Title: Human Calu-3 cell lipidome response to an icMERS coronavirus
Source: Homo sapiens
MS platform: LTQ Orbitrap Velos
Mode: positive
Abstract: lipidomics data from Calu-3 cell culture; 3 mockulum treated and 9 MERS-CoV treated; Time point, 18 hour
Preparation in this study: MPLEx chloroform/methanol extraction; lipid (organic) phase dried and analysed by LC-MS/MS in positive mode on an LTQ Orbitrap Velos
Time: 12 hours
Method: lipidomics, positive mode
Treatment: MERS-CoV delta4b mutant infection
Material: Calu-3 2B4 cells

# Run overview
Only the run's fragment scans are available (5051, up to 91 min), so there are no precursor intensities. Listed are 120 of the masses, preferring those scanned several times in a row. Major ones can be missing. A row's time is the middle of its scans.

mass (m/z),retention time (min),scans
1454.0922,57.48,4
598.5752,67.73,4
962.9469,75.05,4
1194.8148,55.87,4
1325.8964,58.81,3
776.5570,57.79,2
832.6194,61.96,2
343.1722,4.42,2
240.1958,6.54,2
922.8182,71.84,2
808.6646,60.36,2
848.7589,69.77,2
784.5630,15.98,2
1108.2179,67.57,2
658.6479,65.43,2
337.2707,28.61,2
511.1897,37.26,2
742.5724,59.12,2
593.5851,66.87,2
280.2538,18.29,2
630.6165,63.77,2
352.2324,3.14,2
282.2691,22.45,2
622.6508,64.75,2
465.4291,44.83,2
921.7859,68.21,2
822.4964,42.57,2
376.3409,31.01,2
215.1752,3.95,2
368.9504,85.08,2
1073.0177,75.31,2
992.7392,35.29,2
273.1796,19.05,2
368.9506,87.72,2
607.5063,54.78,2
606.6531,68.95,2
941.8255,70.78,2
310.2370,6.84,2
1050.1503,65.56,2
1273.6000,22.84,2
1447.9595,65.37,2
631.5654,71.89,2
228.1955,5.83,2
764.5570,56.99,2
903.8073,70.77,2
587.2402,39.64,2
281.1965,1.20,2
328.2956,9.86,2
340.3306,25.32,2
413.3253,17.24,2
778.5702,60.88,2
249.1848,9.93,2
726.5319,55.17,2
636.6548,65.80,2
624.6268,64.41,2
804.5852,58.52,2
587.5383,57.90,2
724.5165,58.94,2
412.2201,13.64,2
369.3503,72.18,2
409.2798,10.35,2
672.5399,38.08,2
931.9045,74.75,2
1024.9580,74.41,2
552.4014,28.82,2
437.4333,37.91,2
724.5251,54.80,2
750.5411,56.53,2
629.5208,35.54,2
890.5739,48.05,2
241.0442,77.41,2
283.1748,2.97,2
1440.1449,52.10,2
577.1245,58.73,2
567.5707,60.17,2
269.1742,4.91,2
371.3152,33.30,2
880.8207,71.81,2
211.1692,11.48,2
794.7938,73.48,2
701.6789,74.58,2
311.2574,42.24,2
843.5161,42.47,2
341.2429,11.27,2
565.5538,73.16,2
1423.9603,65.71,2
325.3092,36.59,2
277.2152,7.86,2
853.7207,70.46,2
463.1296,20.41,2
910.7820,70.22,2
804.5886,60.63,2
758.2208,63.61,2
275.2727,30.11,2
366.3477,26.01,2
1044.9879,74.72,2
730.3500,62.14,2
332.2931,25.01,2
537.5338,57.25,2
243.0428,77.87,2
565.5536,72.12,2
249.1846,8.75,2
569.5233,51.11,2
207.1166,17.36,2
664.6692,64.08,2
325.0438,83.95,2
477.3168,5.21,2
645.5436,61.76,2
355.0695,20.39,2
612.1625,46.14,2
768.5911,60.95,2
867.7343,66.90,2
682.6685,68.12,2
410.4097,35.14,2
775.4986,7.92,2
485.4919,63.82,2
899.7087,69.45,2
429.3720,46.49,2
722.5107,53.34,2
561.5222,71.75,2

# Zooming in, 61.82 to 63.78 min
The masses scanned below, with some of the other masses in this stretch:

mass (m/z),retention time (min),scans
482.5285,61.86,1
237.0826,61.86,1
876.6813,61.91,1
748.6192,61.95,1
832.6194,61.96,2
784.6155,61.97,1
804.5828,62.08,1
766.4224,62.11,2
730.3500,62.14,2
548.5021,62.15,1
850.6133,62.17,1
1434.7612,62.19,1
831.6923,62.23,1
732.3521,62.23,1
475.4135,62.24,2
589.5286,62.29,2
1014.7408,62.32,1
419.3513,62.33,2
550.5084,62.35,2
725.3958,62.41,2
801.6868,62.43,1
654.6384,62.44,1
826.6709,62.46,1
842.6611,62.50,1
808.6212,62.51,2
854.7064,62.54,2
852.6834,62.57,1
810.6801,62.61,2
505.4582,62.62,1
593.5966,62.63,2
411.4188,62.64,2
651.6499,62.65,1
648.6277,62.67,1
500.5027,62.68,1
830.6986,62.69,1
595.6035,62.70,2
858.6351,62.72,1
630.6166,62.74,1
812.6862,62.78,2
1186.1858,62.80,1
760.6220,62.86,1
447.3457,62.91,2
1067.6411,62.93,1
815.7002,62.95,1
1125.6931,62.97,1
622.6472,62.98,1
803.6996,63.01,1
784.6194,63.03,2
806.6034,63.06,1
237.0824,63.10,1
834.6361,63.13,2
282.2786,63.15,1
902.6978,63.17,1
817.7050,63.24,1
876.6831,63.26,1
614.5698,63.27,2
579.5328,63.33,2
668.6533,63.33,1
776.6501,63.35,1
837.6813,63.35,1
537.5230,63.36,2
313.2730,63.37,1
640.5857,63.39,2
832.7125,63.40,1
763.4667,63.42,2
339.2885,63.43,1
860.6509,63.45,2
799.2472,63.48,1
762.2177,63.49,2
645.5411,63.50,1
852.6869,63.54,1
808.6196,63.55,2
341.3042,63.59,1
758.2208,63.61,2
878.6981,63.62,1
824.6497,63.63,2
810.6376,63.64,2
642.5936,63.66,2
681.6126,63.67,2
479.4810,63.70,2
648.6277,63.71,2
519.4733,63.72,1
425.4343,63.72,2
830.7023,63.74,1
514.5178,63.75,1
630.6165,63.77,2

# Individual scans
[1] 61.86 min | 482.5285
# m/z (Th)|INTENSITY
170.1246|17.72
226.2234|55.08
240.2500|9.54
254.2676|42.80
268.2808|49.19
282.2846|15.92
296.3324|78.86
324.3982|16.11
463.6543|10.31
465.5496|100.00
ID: The ion is C32H68NO+. This scan alone may not settle the call. Much of the strong signal is not assigned to this ion.

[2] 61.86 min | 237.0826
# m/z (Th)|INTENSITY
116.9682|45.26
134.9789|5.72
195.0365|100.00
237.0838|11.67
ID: Likely inorganic or metal-containing ion. Confidence 0.93.

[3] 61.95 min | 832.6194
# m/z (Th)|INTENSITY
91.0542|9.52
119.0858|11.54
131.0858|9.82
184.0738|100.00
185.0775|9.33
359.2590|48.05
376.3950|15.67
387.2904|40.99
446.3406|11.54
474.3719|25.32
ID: Best ion formula, uncertain: C49H87NO7P+. Confidence 0.59.
Annotated peaks: 474.3719 C26H53NO4P+; 446.3406 C24H49NO4P+; 387.2904 C25H39O3+; 376.3950 C26H50N+; 359.2590 C23H35O3+; 184.0738 C5H15NO4P+; 131.0858 C10H11+; 119.0858 C9H11+; 91.0542 C7H7+

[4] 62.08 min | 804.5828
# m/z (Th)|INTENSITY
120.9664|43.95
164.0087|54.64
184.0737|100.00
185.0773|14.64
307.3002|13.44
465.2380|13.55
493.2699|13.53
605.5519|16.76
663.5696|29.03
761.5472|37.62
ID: Best ion formula, uncertain: C45H84NNaO7P+. Confidence 0.74.
Annotated peaks: 761.5472 C43H79NaO7P+ (loss of C2H5N); 663.5696 C43H76NaO3+; 605.5519 C39H73O4+; 493.2699 C25H43NaO6P+; 465.2380 C23H39NaO6P+; 307.3002 C21H39O+; 164.0087 C2H8NNaO4P+

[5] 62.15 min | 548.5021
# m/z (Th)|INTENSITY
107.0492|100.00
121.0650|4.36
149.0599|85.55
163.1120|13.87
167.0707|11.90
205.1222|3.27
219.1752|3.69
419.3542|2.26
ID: [M+NH4]+ of C35H62O3; probably Irganox 1076, CCCCCCCCCCCCCCCCCCOC(=O)CCc1cc(C(C)(C)C)c(O)c(C(C)(C)C)c1 or a near isomer. Confidence 0.81.
Annotated peaks: 167.0707 C9H11O3+; 163.1120 C11H15O+; 149.0599 C9H9O2+; 121.0650 C8H9O+; 107.0492 C7H7O+

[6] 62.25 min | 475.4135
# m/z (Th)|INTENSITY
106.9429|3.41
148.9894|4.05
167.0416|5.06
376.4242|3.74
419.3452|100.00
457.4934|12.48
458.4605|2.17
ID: Best ion formula, uncertain: C31H55O3+. This scan alone may not settle the call. Much of the strong signal is not assigned to this ion.

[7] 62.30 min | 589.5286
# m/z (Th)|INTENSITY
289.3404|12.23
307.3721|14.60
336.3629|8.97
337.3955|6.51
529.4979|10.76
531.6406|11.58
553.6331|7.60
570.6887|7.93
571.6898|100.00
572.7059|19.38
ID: Best ion formula, uncertain: C37H69N2O3+. This ion alone may not settle the call.

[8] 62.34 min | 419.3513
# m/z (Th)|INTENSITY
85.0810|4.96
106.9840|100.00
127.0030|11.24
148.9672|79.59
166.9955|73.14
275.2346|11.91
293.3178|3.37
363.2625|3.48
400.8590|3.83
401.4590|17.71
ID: The ion is C27H47O3+. This scan alone may not settle the call. Much of the strong signal is not assigned to this ion.

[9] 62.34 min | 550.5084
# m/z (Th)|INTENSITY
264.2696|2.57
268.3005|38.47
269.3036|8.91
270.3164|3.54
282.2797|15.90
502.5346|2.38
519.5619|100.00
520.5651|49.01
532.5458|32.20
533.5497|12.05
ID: Best ion formula, uncertain: C35H66NO3+. The selected precursor is its M+2 isotope peak.

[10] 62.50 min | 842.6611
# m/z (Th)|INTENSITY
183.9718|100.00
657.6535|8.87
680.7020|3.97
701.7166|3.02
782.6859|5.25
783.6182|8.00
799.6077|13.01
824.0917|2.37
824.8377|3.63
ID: Best ion formula, uncertain: C48H93NO8P+. This scan alone may not settle the call. Much of the strong signal is not assigned to this ion.

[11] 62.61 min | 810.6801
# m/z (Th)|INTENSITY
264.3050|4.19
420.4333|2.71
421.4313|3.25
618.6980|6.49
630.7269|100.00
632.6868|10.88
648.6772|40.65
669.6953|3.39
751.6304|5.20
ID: Best ion formula, uncertain: C48H92NO8+. Much of the strong signal is not assigned to this ion.

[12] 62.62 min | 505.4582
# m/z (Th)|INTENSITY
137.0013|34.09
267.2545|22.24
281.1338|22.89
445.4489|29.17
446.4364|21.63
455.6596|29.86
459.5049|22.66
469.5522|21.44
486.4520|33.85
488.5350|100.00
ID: Best ion formula, uncertain: C31H62NaO3+. This ion alone may not settle the call.

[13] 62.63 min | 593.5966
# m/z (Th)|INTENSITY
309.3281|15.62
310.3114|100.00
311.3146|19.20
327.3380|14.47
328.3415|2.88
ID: [M+H]+ of C38H76N2O2; probably CCCCCCCCCCCCCCCCCC(=O)NCCNC(=O)CCCCCCCCCCCCCCCCC or a near isomer. Confidence 0.75. Class: Fatty Acyls.
Annotated peaks: 327.3380 C20H43N2O+; 310.3114 C20H40NO+; 309.3281 C20H41N2+

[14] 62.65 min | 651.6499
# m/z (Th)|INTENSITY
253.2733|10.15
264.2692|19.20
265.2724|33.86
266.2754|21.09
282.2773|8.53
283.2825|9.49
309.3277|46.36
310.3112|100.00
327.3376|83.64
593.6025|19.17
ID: Likely inorganic or metal-containing ion. This scan alone may not settle the call. Confidence 0.78.

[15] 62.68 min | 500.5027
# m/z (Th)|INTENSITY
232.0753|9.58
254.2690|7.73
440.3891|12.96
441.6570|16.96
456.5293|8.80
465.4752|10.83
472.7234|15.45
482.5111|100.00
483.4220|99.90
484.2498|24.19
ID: Best ion formula, uncertain: C31H66NO3+. This scan alone may not settle the call. Much of the strong signal is not assigned to this ion.

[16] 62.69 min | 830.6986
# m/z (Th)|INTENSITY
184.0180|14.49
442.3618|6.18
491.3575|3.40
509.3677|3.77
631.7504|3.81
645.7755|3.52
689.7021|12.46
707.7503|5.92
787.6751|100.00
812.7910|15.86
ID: Best ion formula, uncertain: C48H94NO9+. The selected precursor is its M+2 isotope peak.

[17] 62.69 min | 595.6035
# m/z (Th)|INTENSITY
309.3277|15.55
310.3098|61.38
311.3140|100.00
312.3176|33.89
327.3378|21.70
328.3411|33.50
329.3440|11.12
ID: Best ion formula, uncertain: C38H77N2O2+. The selected precursor is its M+2 isotope peak.

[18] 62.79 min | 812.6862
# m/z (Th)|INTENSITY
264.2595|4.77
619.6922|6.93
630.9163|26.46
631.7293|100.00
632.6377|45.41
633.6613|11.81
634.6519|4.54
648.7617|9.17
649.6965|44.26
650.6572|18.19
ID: Best ion formula, uncertain: C48H92NO8+. The selected precursor is its M+2 isotope peak.

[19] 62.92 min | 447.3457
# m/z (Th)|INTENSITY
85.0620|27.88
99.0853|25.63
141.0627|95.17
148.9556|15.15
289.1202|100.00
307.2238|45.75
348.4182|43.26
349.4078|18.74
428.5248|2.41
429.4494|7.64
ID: Best ion formula, uncertain: C28H47O4+. This scan alone may not settle the call. Much of the strong signal is not assigned to this ion.

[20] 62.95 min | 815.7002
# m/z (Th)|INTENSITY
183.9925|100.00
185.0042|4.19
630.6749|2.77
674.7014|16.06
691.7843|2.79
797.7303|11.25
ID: Tentatively the lipid SM 42:1;O2 (C47H95N2O6P, [M+H]+). This scan alone may not settle the call. Confidence 0.60.
Annotated peaks: 183.9925 C7H5O4P+•

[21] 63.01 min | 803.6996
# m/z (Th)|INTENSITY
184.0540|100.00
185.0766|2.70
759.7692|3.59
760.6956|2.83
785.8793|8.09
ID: The ion is C46H96N2O6P+. This scan alone may not settle the call.

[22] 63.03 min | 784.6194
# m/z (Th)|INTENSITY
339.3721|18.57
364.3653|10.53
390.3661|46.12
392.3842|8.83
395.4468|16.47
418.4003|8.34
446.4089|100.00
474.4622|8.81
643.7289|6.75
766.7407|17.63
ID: The ion is C45H87NO7P+. This scan alone may not settle the call.

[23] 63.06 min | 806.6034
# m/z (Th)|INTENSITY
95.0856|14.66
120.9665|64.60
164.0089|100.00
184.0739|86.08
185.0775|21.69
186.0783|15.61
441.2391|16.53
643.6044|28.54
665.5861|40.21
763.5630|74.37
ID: Best ion formula, uncertain: C45H86NNaO7P+. Confidence 0.65. Class: Glycerophospholipids.
Annotated peaks: 763.5630 C43H81NaO7P+ (loss of C2H5N); 643.6044 C43H79O3+; 164.0089 C2H8NNaO4P+; 95.0856 C7H11+

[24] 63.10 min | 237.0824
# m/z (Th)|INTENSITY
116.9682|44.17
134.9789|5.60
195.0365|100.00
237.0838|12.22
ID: Likely inorganic or metal-containing ion. Confidence 0.93.

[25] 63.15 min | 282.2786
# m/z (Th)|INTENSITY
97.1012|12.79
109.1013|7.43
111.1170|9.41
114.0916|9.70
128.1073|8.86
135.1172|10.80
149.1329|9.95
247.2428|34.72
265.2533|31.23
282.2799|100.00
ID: Tentatively the lipid FA 18:1 amide (C18H35NO, [M+H]+). Confidence 0.61.
Annotated peaks: 282.2799 C18H36NO+ precursor; 265.2533 C18H33O+ (loss of NH3); 247.2428 C18H31+ (loss of H2O + NH3); 149.1329 C11H17+; 135.1172 C10H15+; 128.1073 C7H14NO+; 114.0916 C6H12NO+; 111.1170 C8H15+; 109.1013 C8H13+; 97.1012 C7H13+

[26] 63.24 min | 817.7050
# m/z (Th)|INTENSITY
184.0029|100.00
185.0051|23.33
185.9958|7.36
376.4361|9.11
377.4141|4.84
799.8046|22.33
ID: Best ion formula, uncertain: C47H96N2O6P+. The selected precursor is its M+2 isotope peak.

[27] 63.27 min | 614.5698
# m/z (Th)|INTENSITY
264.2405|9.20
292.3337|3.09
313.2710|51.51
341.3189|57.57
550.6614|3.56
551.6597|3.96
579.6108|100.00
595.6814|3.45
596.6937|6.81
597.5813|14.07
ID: Best ion formula, uncertain: C37H76NO5+. This scan alone may not settle the call. Much of the strong signal is not assigned to this ion.

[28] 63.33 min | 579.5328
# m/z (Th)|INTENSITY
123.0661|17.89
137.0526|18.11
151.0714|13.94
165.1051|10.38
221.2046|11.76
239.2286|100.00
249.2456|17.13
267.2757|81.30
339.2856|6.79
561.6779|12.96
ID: The ion is C37H71O4+. This scan alone may not settle the call.

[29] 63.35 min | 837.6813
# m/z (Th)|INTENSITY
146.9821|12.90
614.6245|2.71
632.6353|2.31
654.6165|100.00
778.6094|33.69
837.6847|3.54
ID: Likely the lipid SM 42:1;O2 (C47H95N2O6P, [M+Na]+). Confidence 0.83.
Annotated peaks: 837.6847 C47H95N2NaO6P+ precursor; 778.6094 C44H86NNaO6P+ (loss of C3H9N); 654.6165 C42H81NNaO2+; 146.9821 C2H5NaO4P+

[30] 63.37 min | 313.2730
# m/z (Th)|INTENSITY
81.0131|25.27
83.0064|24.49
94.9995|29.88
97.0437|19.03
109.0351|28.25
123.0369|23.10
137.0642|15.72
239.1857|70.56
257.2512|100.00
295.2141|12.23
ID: Best ion formula, uncertain: C19H37O3+. This scan alone may not settle the call. Much of the strong signal is not assigned to this ion.

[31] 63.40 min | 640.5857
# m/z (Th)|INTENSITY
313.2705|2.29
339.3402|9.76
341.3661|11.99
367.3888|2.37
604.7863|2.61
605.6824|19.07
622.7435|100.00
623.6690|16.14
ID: Best ion formula, uncertain: C39H78NO5+. Much of the strong signal is not assigned to this ion.

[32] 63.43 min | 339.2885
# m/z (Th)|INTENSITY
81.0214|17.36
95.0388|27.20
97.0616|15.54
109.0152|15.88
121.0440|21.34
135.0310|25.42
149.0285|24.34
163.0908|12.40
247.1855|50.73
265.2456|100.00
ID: Best ion formula, uncertain: C21H39O3+. This scan alone may not settle the call. Much of the strong signal is not assigned to this ion.

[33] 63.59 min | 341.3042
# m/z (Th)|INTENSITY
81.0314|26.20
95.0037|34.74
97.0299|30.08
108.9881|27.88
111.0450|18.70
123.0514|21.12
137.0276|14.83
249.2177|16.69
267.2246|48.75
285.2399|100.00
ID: Best ion formula, uncertain: C21H41O3+. Much of the strong signal is not assigned to this ion.

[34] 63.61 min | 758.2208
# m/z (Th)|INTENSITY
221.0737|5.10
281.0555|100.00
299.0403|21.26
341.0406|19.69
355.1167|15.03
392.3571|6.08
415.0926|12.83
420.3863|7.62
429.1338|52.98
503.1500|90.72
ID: Likely siloxane background ion. This scan alone may not settle the call. Confidence 0.93.

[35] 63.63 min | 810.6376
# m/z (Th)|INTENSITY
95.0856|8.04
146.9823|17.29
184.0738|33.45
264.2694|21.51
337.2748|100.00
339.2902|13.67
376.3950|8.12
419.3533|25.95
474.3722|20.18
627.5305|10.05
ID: Best ion formula, uncertain: C47H89NO7P+. Confidence 0.59.
Annotated peaks: 474.3722 C26H53NO4P+; 419.3533 C27H47O3+; 376.3950 C26H50N+; 339.2902 C21H39O3+; 337.2748 C21H37O3+; 264.2694 C18H34N+; 184.0738 C5H15NO4P+; 95.0856 C7H11+

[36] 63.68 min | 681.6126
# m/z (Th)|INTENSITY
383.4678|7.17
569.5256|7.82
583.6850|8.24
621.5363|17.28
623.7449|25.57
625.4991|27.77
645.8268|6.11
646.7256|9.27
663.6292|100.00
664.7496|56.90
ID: Likely inorganic or metal-containing ion. Confidence 0.65.

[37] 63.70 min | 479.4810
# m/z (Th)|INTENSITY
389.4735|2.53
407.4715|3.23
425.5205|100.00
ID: Best ion formula, uncertain: C32H63O2+. This scan alone may not settle the call. Much of the strong signal is not assigned to this ion.

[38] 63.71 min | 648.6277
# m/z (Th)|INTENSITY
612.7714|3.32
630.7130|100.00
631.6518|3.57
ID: The ion is C42H82NO3+. This scan alone may not settle the call. Much of the strong signal is not assigned to this ion.

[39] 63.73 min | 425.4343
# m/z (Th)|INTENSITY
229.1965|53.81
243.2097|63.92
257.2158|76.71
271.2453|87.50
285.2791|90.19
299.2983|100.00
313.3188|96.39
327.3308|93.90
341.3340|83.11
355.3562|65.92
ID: Best ion formula, uncertain: C28H57O2+. Much of the strong signal is not assigned to this ion.

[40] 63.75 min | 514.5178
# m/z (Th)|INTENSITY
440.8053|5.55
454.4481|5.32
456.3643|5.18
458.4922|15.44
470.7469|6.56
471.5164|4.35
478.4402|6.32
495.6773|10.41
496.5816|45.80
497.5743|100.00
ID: Best ion formula, uncertain: C32H68NO3+. This scan alone may not settle the call. Much of the strong signal is not assigned to this ion.

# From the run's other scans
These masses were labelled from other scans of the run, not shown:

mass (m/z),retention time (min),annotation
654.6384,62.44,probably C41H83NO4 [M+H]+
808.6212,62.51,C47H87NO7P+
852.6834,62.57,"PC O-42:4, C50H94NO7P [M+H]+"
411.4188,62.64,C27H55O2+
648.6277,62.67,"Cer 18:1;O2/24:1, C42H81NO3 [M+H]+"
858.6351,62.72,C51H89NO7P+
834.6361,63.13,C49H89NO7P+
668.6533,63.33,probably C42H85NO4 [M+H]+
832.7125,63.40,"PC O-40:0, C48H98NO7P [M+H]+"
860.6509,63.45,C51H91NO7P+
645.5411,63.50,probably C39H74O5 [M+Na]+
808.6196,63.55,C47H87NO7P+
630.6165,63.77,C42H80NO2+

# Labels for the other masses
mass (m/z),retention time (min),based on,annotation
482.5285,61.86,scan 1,probably C32H68NO+ (the spectrum may be mixed)
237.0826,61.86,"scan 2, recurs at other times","probably an inorganic or metal-containing ion (perhaps background, or a peak's tail)"
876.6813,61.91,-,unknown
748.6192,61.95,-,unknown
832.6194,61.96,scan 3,tentatively C49H87NO7P+
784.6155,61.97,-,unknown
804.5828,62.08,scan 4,tentatively C45H84NNaO7P+
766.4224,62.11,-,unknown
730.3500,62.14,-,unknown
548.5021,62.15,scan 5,"likely Irganox 1076 or an isomer, C35H62O3 [M+NH4]+, usually a lab contaminant"
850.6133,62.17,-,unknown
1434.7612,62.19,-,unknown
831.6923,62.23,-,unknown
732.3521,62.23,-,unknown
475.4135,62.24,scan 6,tentatively C31H55O3+ (the spectrum may be mixed)
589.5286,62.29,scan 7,tentatively C37H69N2O3+
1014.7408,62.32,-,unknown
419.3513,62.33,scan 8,probably C27H47O3+ (the spectrum may be mixed)
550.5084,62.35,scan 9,perhaps an isotope peak of C35H66NO3+
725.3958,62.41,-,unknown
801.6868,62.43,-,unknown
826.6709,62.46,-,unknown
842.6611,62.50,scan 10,tentatively C48H93NO8P+ (the spectrum may be mixed)
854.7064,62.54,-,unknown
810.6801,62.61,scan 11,tentatively C48H92NO8+ (the spectrum may be mixed)
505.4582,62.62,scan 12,tentatively C31H62NaO3+
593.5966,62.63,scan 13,"likely CCCCCCCCCCCCCCCCCC(=O)NCCNC(=O)CCCCCCCCCCCCCCCCC or an isomer, C38H76N2O2 [M+H]+, usually a lab contaminant"
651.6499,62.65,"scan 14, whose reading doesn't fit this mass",unknown
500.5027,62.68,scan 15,tentatively C31H66NO3+ (the spectrum may be mixed)
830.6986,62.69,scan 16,perhaps an isotope peak of C48H94NO9+
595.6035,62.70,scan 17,perhaps an isotope peak of C38H77N2O2+
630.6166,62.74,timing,probably [M+H-H2O]+ of the molecule that gives 648.6277 (Cer 18:1;O2/24:1)
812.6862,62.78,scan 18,perhaps an isotope peak of C48H92NO8+
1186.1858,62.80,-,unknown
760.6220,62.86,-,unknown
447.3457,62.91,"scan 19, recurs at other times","tentatively C28H47O4+ (the spectrum may be mixed) (perhaps background, or a peak's tail)"
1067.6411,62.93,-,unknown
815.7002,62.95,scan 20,"tentatively SM 42:1;O2, C47H95N2O6P [M+H]+"
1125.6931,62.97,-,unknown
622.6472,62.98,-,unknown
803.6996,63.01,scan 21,probably C46H96N2O6P+
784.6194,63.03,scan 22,probably C45H87NO7P+
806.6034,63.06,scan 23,tentatively C45H86NNaO7P+
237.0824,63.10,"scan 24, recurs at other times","probably an inorganic or metal-containing ion (perhaps background, or a peak's tail)"
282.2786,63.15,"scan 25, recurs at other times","tentatively FA 18:1 amide, C18H35NO [M+H]+, usually a lab contaminant (perhaps background, or a peak's tail)"
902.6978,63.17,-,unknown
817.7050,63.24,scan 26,perhaps an isotope peak of C47H96N2O6P+
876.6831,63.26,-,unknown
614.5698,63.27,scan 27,tentatively C37H76NO5+ (the spectrum may be mixed)
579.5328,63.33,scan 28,probably C37H71O4+
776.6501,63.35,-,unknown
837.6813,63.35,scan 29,"likely SM 42:1;O2, C47H95N2O6P [M+Na]+"
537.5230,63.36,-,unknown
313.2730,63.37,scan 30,tentatively C19H37O3+ (the spectrum may be mixed)
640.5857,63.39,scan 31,tentatively C39H78NO5+ (the spectrum may be mixed)
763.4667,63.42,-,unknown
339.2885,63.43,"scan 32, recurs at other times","tentatively C21H39O3+ (the spectrum may be mixed) (perhaps background, or a peak's tail)"
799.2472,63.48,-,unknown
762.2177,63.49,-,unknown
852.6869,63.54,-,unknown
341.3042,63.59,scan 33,tentatively C21H41O3+ (the spectrum may be mixed)
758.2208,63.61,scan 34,probably a siloxane background ion
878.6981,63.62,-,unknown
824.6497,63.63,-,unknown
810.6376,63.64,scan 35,tentatively C47H89NO7P+
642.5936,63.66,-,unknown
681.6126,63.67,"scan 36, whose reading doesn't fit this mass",unknown
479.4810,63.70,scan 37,tentatively C32H63O2+ (the spectrum may be mixed)
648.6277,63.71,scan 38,probably C42H82NO3+ (the spectrum may be mixed)
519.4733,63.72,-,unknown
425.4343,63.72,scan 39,tentatively C28H57O2+ (the spectrum may be mixed)
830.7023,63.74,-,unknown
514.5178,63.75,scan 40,tentatively C32H68NO3+ (the spectrum may be mixed)

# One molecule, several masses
- At 62.67 min, 2 masses probably come from one molecule, Cer 18:1;O2/24:1 (C42H81NO3): 648.6277 [M+H]+ and 630.6166 [M+H-H2O]+.